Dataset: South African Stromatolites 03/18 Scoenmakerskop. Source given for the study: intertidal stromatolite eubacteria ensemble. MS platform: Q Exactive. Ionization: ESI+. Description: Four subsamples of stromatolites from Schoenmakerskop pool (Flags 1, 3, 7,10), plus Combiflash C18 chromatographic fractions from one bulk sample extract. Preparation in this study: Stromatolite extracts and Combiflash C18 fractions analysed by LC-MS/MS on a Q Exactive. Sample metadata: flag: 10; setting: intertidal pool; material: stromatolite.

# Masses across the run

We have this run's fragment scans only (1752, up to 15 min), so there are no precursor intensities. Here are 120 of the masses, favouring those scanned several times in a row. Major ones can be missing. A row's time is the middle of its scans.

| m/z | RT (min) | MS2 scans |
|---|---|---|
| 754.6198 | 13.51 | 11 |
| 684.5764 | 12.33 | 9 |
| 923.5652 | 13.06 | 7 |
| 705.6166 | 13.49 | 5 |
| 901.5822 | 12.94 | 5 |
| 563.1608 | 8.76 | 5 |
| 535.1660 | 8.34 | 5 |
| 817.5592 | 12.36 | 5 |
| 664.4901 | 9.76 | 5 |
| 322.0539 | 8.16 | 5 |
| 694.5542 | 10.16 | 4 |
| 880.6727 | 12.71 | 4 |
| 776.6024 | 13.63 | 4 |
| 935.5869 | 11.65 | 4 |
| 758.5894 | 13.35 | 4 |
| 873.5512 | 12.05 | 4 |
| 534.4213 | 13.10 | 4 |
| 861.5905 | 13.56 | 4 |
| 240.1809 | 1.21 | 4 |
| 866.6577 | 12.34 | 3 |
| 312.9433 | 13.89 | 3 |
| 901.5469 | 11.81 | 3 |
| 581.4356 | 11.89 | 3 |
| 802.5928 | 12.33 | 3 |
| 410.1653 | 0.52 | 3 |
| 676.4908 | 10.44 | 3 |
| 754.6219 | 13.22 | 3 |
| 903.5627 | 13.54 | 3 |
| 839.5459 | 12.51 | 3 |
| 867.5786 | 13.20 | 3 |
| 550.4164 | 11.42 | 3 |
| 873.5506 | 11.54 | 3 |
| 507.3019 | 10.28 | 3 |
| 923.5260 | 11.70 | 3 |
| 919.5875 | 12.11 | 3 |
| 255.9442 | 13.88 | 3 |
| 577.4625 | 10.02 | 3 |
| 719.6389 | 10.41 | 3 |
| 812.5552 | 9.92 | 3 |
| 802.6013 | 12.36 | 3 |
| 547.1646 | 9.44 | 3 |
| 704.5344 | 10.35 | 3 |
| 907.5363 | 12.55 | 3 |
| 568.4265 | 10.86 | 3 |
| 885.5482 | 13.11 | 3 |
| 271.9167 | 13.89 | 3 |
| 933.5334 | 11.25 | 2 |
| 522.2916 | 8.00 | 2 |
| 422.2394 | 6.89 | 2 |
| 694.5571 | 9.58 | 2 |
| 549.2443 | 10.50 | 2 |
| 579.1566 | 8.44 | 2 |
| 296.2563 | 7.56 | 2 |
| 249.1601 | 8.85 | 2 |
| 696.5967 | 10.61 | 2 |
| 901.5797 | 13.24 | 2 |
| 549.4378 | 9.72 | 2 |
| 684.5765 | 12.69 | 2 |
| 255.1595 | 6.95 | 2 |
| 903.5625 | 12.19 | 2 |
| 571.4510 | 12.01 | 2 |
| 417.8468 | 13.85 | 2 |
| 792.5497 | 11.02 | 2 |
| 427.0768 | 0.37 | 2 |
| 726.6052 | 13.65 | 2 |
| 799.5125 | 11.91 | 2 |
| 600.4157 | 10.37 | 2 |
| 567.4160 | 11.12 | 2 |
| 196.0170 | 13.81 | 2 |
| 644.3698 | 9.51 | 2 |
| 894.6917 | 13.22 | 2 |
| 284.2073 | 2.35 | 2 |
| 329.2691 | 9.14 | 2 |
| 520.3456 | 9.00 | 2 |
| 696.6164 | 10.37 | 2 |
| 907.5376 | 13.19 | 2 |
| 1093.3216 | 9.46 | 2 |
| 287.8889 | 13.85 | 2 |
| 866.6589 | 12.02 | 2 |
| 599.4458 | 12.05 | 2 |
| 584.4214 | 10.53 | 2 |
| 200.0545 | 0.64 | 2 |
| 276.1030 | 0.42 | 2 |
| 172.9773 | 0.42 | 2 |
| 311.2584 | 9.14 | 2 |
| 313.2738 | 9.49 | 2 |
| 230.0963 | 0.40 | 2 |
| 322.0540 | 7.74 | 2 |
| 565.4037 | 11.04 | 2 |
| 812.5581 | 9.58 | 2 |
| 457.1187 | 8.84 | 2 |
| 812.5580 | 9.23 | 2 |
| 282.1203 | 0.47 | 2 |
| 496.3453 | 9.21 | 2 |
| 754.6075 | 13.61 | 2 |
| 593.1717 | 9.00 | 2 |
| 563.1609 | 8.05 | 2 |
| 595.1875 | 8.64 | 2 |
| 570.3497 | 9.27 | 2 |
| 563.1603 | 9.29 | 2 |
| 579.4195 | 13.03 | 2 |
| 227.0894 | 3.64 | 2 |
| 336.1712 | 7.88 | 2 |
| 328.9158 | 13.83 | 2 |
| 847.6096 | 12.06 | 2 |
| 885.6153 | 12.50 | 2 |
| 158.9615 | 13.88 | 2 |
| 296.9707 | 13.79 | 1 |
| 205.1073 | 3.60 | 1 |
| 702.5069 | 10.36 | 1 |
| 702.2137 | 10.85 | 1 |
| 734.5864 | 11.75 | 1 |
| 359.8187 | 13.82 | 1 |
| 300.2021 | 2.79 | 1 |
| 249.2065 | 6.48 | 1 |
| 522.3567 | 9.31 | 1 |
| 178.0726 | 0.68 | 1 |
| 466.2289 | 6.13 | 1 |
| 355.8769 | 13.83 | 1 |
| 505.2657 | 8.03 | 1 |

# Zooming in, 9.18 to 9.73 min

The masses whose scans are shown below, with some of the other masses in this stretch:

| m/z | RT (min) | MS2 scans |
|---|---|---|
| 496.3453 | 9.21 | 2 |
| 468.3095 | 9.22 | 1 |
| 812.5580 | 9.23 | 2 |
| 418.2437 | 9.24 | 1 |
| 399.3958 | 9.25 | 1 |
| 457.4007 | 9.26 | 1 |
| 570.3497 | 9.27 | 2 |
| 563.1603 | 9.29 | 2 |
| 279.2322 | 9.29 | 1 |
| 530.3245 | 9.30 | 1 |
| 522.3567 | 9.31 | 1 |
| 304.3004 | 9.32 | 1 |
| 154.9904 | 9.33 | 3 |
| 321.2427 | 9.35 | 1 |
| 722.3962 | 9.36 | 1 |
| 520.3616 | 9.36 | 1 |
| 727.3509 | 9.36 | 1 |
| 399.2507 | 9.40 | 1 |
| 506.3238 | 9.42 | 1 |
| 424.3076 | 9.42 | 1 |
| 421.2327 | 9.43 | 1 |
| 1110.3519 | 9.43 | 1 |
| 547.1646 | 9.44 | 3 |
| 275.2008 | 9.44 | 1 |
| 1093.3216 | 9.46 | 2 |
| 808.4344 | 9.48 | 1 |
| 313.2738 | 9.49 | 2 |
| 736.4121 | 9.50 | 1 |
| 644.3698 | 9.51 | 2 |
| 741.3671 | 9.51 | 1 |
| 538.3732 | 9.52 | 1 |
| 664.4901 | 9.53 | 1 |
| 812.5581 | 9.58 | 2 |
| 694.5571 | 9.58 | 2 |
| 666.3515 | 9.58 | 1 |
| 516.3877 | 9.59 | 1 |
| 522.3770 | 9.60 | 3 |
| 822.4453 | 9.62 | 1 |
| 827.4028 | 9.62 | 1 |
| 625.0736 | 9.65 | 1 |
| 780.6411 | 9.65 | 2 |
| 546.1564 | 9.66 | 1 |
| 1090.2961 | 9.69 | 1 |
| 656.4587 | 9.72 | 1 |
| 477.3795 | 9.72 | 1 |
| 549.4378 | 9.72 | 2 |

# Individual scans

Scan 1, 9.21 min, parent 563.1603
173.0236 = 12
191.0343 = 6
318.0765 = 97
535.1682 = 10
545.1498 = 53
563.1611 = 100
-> Best ion formula, uncertain: C36H23N2O5+. Estimated probability 0.57.
Peaks: 191.0343 C10H7O4+ | 318.0765 C19H12NO4+ | 535.1682 C35H23N2O4+ (CO lost) | 545.1498 C36H21N2O4+ (H2O lost) | 563.1611 C36H23N2O5+ precursor

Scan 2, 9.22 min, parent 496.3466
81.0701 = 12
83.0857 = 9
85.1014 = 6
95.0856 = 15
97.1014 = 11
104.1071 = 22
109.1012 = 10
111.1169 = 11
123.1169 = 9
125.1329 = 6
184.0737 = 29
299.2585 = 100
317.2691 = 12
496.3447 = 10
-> Best ion formula, uncertain: C24H50NO9+. Estimated probability 0.87. Likely class: Glycerolipids. This scan alone may not settle the call.
Peaks: 81.0701 C6H9+ | 83.0857 C6H11+ | 85.1014 C6H13+ | 95.0856 C7H11+ | 97.1014 C7H13+ | 109.1012 C8H13+ | 111.1169 C8H15+ | 123.1169 C9H15+ | 125.1329 C9H17+ | 299.2585 C18H35O3+ | 317.2691 C18H37O4+ | 496.3447 C24H50NO9+ precursor

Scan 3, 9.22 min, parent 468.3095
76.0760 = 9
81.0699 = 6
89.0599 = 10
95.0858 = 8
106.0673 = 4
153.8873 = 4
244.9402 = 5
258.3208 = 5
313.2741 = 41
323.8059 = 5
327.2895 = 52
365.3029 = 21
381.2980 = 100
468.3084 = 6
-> Level 3: LPE 17:0 | C22H46NO7P | [M+H]+.
Peaks: 76.0760 C3H10NO+ | 81.0699 C6H9+ | 89.0599 C4H9O2+ | 95.0858 C7H11+ | 313.2741 C19H37O3+ | 327.2895 C20H39O3+ | 468.3084 C22H47NO7P+ precursor

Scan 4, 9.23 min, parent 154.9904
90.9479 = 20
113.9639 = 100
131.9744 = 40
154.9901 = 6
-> Probably not a sample metabolite as such: iron adduct ion, FeC4H7N2O+. Estimated probability 0.92.

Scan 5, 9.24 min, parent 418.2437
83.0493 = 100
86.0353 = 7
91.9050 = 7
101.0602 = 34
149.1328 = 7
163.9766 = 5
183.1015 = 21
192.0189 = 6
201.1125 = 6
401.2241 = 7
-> Likely formula C20H32O8 ([M+NH4]+, ion C20H36NO8+). Estimated probability 0.95.
Peaks: 83.0493 C5H7O+ | 101.0602 C5H9O2+ | 149.1328 C11H17+ | 183.1015 C10H15O3+ | 201.1125 C10H17O4+
Possible structures for C20H32O8 [M+NH4]+ (probability): CCC1CC(=O)OC(CC)CC(=O)OC(CC)CC(=O)OC(CC)CC(=O)O1: 0.30 | (AA-BD)2 cylic, O=C1CCCCC(=O)OCCCCOC(=O)CCCCC(=O)OCCCCO1: 0.04 | not listed: 0.66

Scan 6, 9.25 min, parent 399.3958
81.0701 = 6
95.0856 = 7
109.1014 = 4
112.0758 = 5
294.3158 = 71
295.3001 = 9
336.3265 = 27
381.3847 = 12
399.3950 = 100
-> Ion formula C24H51N2O2+; adduct and structure open. Estimated probability 0.97.
Peaks: 81.0701 C6H9+ | 95.0856 C7H11+ | 109.1014 C8H13+ | 112.0758 C6H10NO+ | 294.3158 C20H40N+ | 295.3001 C20H39O+ | 336.3265 C22H42NO+ | 381.3847 C24H49N2O+ (H2O lost) | 399.3950 C24H51N2O2+ precursor

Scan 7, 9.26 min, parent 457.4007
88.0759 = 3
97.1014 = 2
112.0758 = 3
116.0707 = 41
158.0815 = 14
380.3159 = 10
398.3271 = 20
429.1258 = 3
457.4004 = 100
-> Ion formula C26H53N2O4+; adduct and structure open. Estimated probability 0.99.
Peaks: 88.0759 C4H10NO+ | 97.1014 C7H13+ | 112.0758 C6H10NO+ | 116.0707 C5H10NO2+ | 158.0815 C7H12NO3+ | 380.3159 C23H42NO3+ | 398.3271 C23H44NO4+ (C3H9N lost) | 457.4004 C26H53N2O4+ precursor

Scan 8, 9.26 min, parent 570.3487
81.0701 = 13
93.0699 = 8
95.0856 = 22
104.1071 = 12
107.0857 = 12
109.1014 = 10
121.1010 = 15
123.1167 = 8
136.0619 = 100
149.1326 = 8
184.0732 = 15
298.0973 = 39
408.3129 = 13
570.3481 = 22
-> Low-mass fragments fit 149.1326 C11H17+, 136.0619 C5H6N5+, 123.1167 C9H15+, 121.1010 C9H13+, 109.1014 C8H13+, 107.0857 C8H11+, 104.1071 C5H14NO+, 95.0856 C7H11+, 93.0699 C7H9+, 81.0701 C6H9+. Commonly read as 136.0619 (protonated adenine), though other structures fit. No confident formula. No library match.

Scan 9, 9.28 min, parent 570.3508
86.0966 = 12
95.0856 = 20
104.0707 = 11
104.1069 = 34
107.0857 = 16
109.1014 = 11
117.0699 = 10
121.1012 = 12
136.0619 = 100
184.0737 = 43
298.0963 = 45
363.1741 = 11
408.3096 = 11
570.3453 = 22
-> Low-mass fragments fit 136.0619 C5H6N5+, 121.1012 C9H13+, 117.0699 C9H9+, 109.1014 C8H13+, 107.0857 C8H11+, 104.1069 C5H14NO+, 104.0707 C4H10NO2+, 95.0856 C7H11+, 86.0966 C5H12N+. Commonly read as 136.0619 (protonated adenine), 104.1069 (choline), though other structures fit. No confident formula. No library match.

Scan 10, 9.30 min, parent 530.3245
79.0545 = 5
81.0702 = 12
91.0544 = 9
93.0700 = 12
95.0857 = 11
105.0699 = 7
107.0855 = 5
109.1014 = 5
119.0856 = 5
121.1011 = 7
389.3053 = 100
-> lysophosphatidylethanolamine; LPE 22:4; C27H48NO7P; [M+H]+.
Peaks: 79.0545 C6H7+ | 81.0702 C6H9+ | 91.0544 C7H7+ | 93.0700 C7H9+ | 95.0857 C7H11+ | 105.0699 C8H9+ | 107.0855 C8H11+ | 109.1014 C8H13+ | 119.0856 C9H11+ | 121.1011 C9H13+ | 389.3053 C25H41O3+

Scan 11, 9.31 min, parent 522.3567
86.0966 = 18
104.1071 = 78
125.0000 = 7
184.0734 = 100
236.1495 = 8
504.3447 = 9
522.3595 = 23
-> Lipid: LPC 18:1 (C26H52NO7P, [M+H]+). Double-bond position and branching are not determined.
Peaks: 86.0966 C5H12N+ | 104.1071 C5H14NO+ | 125.0000 C2H6O4P+ | 184.0734 C5H15NO4P+ | 504.3447 C26H51NO6P+ (H2O lost) | 522.3595 C26H53NO7P+ precursor

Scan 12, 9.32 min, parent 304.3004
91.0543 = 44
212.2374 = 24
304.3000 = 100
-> [M]+ of C21H38N: Benzododecinium, CCCCCCCCCCCC[N+](C)(C)Cc1ccccc1, or an isomer much like it. Estimated probability 0.96. Likely class: Benzene and substituted derivatives.
Peaks: 91.0543 C7H7+ | 212.2374 C14H30N+ (C7H8 lost) | 304.3000 C21H38N+ precursor
Possible structures for C21H38N [M]+ (probability): Benzododecinium, CCCCCCCCCCCC[N+](C)(C)Cc1ccccc1: 0.49 | not listed: 0.51

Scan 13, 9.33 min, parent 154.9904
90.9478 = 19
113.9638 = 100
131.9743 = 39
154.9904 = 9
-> Probably not a sample metabolite as such: iron adduct ion, FeC4H7N2O+. Estimated probability 0.92.

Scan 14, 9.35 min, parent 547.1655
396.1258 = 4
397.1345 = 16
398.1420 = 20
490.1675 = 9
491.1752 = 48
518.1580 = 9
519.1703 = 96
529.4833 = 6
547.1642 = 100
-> Mass differences fit CO to 519.1703. Tentative formulas, best first: C21H32NaO15+ 0.22; C28H27N4O6S+ 0.17. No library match.

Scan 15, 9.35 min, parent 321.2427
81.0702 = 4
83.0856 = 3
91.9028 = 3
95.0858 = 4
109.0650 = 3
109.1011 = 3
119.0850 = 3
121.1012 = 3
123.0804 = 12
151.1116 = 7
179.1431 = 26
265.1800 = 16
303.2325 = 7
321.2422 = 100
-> Ion formula C20H33O3+; adduct and structure open. Estimated probability 1.00.
Peaks: 81.0702 C6H9+ | 83.0856 C6H11+ | 95.0858 C7H11+ | 109.0650 C7H9O+ | 109.1011 C8H13+ | 119.0850 C9H11+ | 121.1012 C9H13+ | 123.0804 C8H11O+ | 151.1116 C10H15O+ | 179.1431 C12H19O+ | 265.1800 C16H25O3+ (C4H8 lost) | 303.2325 C20H31O2+ (H2O lost) | 321.2422 C20H33O3+ precursor

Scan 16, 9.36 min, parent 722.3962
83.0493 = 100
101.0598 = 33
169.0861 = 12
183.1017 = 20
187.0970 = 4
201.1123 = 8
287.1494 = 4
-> Likely formula C34H56O15 ([M+NH4]+, ion C34H60NO15+). Estimated probability 0.94.
Peaks: 83.0493 C5H7O+ | 101.0598 C5H9O2+ | 169.0861 C9H13O3+ | 183.1017 C10H15O3+ | 187.0970 C9H15O4+ | 201.1123 C10H17O4+ | 287.1494 C14H23O6+

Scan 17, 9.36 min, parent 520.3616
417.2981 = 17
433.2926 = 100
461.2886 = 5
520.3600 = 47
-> Best ion formula, uncertain: C28H51NNaO6+. This scan alone may not settle the call. Estimated probability 0.83.
Peaks: 417.2981 C24H42NaO4+ | 433.2926 C24H42NaO5+ (C4H9NO lost) | 461.2886 C25H42NaO6+ (C3H9N lost) | 520.3600 C28H51NNaO6+ precursor

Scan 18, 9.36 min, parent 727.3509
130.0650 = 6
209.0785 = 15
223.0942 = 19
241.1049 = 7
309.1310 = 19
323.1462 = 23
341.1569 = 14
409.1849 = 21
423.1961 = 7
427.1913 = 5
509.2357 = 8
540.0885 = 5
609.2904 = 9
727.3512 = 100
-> Elutes with scan 16, and together they fit one molecule, C34H56O15, as [M+NH4]+ there and [M+Na]+ here. The ion is then C34H56NaO15+.
Peaks: 209.0785 C9H14NaO4+ | 223.0942 C10H16NaO4+ | 241.1049 C10H18NaO5+ | 309.1310 C14H22NaO6+ | 323.1462 C15H24NaO6+ | 341.1569 C15H26NaO7+ | 509.2357 C24H38NaO10+ | 727.3512 C34H56NaO15+ precursor

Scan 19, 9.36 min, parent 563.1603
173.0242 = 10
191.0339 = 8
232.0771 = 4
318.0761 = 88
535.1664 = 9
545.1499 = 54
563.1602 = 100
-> Best ion formula, uncertain: C36H23N2O5+. Estimated probability 0.57.
Peaks: 191.0339 C10H7O4+ | 318.0761 C19H12NO4+ | 535.1664 C35H23N2O4+ (CO lost) | 545.1499 C36H21N2O4+ (H2O lost) | 563.1602 C36H23N2O5+ precursor

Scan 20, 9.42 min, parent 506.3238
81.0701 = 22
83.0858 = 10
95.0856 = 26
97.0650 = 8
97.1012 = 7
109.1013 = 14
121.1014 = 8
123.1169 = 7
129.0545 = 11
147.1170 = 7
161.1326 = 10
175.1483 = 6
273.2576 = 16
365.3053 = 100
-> Fragments are those of a lysophosphatidylethanolamine. Mass fits LPE 20:2, C25H48NO7P, as [M+H]+. Double-bond position and branching are not determined.
Peaks: 81.0701 C6H9+ | 83.0858 C6H11+ | 95.0856 C7H11+ | 97.0650 C6H9O+ | 97.1012 C7H13+ | 109.1013 C8H13+ | 121.1014 C9H13+ | 123.1169 C9H15+ | 129.0545 C6H9O3+ | 147.1170 C11H15+ | 161.1326 C12H17+ | 175.1483 C13H19+ | 273.2576 C20H33+ | 365.3053 C23H41O3+

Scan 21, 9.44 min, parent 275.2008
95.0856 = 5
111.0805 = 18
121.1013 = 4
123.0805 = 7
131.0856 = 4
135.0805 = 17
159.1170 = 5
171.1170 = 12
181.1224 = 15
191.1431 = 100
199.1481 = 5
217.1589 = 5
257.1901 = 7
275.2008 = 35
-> Ion formula C18H27O2+; adduct and structure open. Estimated probability 1.00.
Peaks: 95.0856 C7H11+ | 111.0805 C7H11O+ | 121.1013 C9H13+ | 123.0805 C8H11O+ | 131.0856 C10H11+ | 135.0805 C9H11O+ | 159.1170 C12H15+ | 171.1170 C13H15+ | 181.1224 C11H17O2+ (C7H10 lost) | 191.1431 C13H19O+ (C5H8O lost) | 199.1481 C15H19+ (C3H8O2 lost) | 217.1589 C15H21O+ (C3H6O lost) | 257.1901 C18H25O+ (H2O lost) | 275.2008 C18H27O2+ precursor

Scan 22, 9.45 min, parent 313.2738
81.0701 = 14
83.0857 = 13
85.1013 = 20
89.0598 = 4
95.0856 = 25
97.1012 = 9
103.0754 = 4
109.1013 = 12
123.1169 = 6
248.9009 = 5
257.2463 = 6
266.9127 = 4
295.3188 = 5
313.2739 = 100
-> Ion formula C19H37O3+; adduct and structure open. Estimated probability 1.00. Likely class: Glycerolipids.
Peaks: 81.0701 C6H9+ | 83.0857 C6H11+ | 85.1013 C6H13+ | 95.0856 C7H11+ | 97.1012 C7H13+ | 103.0754 C5H11O2+ | 109.1013 C8H13+ | 123.1169 C9H15+ | 313.2739 C19H37O3+ precursor

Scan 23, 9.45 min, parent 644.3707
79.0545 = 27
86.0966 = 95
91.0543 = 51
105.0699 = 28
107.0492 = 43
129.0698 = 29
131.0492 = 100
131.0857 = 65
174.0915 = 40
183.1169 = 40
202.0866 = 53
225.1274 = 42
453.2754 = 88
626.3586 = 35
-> Mass differences fit H2O to 626.3586. Low-mass fragments fit 131.0857 C10H11+, 129.0698 C10H9+, 107.0492 C7H7O+, 105.0699 C8H9+, 91.0543 C7H7+, 86.0966 C5H12N+, 79.0545 C6H7+. Commonly read as 91.0543 (benzyl or tropylium), 86.0966 (leucine or isoleucine immonium), though other structures fit. Tentative formulas, best first: C38H50N3O6+ 0.33. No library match.

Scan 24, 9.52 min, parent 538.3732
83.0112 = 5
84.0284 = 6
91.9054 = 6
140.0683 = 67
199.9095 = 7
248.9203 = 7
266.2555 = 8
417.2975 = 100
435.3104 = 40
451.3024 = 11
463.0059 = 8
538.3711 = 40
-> [M+Na]+ of C28H53NO7; a weak lead is LDGCC 18:1, CCCCCCCCC=CCCCCCCCC(=O)OCC(O)COC(OCC[N+](C)(C)C)C(=O)[O-] or something close to it. Another ion of the same compound would help confirm this. Estimated probability 0.64.
Peaks: 83.0112 C2H4NaO2+ | 140.0683 C5H11NNaO2+ | 417.2975 C24H42NaO4+ | 451.3024 C24H44NaO6+ (C4H9NO lost) | 538.3711 C28H53NNaO7+ precursor

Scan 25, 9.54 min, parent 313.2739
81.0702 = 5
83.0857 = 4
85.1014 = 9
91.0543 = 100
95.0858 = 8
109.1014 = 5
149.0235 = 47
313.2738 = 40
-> A weak lead: MG 16:0, C19H38O4, [M+H-H2O]+. Estimated probability 0.67.
Peaks: 81.0702 C6H9+ | 83.0857 C6H11+ | 85.1014 C6H13+ | 91.0543 C7H7+ | 95.0858 C7H11+ | 109.1014 C8H13+ | 313.2738 C19H37O3+ precursor

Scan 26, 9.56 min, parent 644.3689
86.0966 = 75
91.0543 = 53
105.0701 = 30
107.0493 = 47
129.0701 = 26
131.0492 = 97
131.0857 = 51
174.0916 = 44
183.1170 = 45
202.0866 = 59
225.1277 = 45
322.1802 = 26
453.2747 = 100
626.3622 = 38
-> Low-mass fragments fit 131.0857 C10H11+, 129.0701 C10H9+, 107.0493 C7H7O+, 105.0701 C8H9+, 91.0543 C7H7+, 86.0966 C5H12N+. Commonly read as 91.0543 (benzyl or tropylium), 86.0966 (leucine or isoleucine immonium), though other structures fit. No confident formula. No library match.

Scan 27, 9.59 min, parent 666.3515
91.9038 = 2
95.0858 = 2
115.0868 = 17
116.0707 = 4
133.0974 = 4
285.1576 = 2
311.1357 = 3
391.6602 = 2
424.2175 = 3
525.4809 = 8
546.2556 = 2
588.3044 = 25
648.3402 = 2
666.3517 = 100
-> Mass differences fit C6H6 to 588.3044. Low-mass fragments fit 133.0974 C5H13N2O2+, 116.0707 C5H10NO2+, 115.0868 C5H11N2O+, 95.0858 C7H11+. No confident formula. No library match.

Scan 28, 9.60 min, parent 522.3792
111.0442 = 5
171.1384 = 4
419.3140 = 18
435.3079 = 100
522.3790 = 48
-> Best ion formula, uncertain: C28H53NNaO6+. This scan alone may not settle the call. Estimated probability 0.78.
Peaks: 111.0442 C6H7O2+ | 171.1384 C10H19O2+ | 435.3079 C24H44NaO5+ (C4H9NO lost) | 522.3790 C28H53NNaO6+ precursor

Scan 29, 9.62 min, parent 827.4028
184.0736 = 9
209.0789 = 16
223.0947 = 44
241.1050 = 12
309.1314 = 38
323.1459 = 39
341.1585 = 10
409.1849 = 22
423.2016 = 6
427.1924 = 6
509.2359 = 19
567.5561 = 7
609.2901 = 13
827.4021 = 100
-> Likely formula C39H64O17 ([M+Na]+, ion C39H64NaO17+). Estimated probability 0.78.
Peaks: 209.0789 C9H14NaO4+ | 223.0947 C10H16NaO4+ | 241.1050 C10H18NaO5+ | 309.1314 C14H22NaO6+ | 323.1459 C15H24NaO6+ | 423.2016 C22H31O8+ | 509.2359 C24H38NaO10+ | 827.4021 C39H64NaO17+ precursor

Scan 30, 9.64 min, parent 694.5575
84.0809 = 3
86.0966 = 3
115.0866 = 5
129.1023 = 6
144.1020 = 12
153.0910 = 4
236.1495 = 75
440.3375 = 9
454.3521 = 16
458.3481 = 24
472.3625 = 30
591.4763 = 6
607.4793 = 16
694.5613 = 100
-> Low-mass fragments fit 144.1020 C7H14NO2+, 129.1023 C6H13N2O+, 115.0866 C5H11N2O+. No confident formula. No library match.

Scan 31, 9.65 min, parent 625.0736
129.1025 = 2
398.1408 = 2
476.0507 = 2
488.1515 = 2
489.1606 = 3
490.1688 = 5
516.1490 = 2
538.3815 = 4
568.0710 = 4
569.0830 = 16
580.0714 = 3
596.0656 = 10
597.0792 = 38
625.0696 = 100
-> Mass differences fit CO to 597.0792. Low-mass fragments fit 129.1025 C6H13N2O+. No confident formula. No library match.

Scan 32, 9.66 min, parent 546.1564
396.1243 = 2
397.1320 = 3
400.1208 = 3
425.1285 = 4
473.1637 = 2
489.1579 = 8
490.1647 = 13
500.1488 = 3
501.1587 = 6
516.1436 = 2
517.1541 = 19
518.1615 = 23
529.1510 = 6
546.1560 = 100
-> Mass differences fit CO to 518.1615, CH2O2 to 500.1488. Tentative formulas, best first: C28H29NNaO7S+ 0.23. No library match.

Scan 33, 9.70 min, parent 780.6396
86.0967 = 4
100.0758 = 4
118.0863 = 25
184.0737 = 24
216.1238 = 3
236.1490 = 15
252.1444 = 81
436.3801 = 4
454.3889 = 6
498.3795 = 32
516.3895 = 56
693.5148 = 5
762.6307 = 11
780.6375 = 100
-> Best ion formula, uncertain: C46H86NO8+. Estimated probability 0.62.
Peaks: 86.0967 C5H12N+ | 100.0758 C5H10NO+ | 118.0863 C5H12NO2+ | 216.1238 C10H18NO4+ | 236.1490 C10H22NO5+ | 252.1444 C10H22NO6+ | 436.3801 C27H50NO3+ | 454.3889 C27H52NO4+ | 498.3795 C28H52NO6+ | 516.3895 C28H54NO7+ | 780.6375 C46H86NO8+ precursor

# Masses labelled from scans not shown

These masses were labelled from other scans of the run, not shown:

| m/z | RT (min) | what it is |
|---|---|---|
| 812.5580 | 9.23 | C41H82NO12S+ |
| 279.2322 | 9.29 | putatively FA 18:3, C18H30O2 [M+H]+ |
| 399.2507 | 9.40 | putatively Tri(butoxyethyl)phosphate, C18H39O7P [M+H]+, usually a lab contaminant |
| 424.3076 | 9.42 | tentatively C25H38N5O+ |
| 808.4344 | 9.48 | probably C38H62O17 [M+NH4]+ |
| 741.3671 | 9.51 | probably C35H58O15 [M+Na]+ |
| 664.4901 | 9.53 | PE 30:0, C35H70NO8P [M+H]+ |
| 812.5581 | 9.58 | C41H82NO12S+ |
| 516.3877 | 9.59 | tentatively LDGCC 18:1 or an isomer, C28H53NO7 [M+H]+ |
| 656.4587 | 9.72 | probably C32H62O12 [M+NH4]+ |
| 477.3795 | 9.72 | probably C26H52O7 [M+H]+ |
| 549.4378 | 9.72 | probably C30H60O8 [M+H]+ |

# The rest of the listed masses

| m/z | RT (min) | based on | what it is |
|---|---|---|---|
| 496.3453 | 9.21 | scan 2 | tentatively C24H50NO9+ |
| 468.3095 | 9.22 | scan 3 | LPE 17:0, C22H46NO7P [M+H]+ |
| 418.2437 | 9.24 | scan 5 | probably C20H32O8 [M+NH4]+ |
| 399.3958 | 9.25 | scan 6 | C24H51N2O2+ |
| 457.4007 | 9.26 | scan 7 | C26H53N2O4+ |
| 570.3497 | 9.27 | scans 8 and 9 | unknown |
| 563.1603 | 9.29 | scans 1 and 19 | tentatively C36H23N2O5+ |
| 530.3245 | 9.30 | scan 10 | LPE 22:4, C27H48NO7P [M+H]+ |
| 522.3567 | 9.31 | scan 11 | LPC 18:1, C26H52NO7P [M+H]+ |
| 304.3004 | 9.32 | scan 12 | Benzododecinium or an isomer, C21H38N [M]+, usually a lab contaminant |
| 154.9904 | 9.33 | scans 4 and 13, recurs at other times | probably an iron adduct ion (perhaps background, or a peak's tail) |
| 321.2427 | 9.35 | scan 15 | C20H33O3+ |
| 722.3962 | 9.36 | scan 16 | probably C34H56O15 [M+NH4]+ |
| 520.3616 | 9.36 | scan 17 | tentatively C28H51NNaO6+ |
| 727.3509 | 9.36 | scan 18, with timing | probably [M+Na]+ of the molecule that gives 722.3962 (C34H56O15) |
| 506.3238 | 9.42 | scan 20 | LPE 20:2, C25H48NO7P [M+H]+ |
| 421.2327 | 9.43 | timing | probably [M+Na]+ of the molecule that gives 399.2507 (putatively Tri(butoxyethyl)phosphate), usually a lab contaminant |
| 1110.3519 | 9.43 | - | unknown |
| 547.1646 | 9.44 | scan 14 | unknown |
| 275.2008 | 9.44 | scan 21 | C18H27O2+ |
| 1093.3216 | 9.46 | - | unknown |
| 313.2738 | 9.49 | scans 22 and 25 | tentatively MG 16:0, C19H38O4 [M+H-H2O]+ |
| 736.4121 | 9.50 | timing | probably [M+NH4]+ of the molecule that gives 741.3671 (C35H58O15) |
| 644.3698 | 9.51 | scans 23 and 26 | unknown |
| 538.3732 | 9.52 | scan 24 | tentatively LDGCC 18:1 or an isomer, C28H53NO7 [M+Na]+ |
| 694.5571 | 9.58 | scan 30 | unknown |
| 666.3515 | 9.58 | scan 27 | unknown |
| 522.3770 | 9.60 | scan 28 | tentatively C28H53NNaO6+ |
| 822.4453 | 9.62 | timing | probably [M+NH4]+ of the molecule that gives 827.4028 (C39H64O17) |
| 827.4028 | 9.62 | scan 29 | probably C39H64O17 [M+Na]+ |
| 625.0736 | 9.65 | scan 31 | unknown |
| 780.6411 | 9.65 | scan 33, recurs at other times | tentatively C46H86NO8+ (perhaps background, or a peak's tail) |
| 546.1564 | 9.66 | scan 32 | unknown |
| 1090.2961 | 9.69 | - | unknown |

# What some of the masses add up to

- At 9.36 min, 2 masses probably come from one molecule, C34H56O15: 722.3962 [M+NH4]+ and 727.3509 [M+Na]+.
- At 9.40 min, 2 masses probably come from one molecule, putatively Tri(butoxyethyl)phosphate (C18H39O7P), usually a lab contaminant: 399.2507 [M+H]+ and 421.2327 [M+Na]+.
- At 9.51 min, 2 masses probably come from one molecule, C35H58O15: 741.3671 [M+Na]+ and 736.4121 [M+NH4]+.
- At 9.62 min, 2 masses probably come from one molecule, C39H64O17: 827.4028 [M+Na]+ and 822.4453 [M+NH4]+.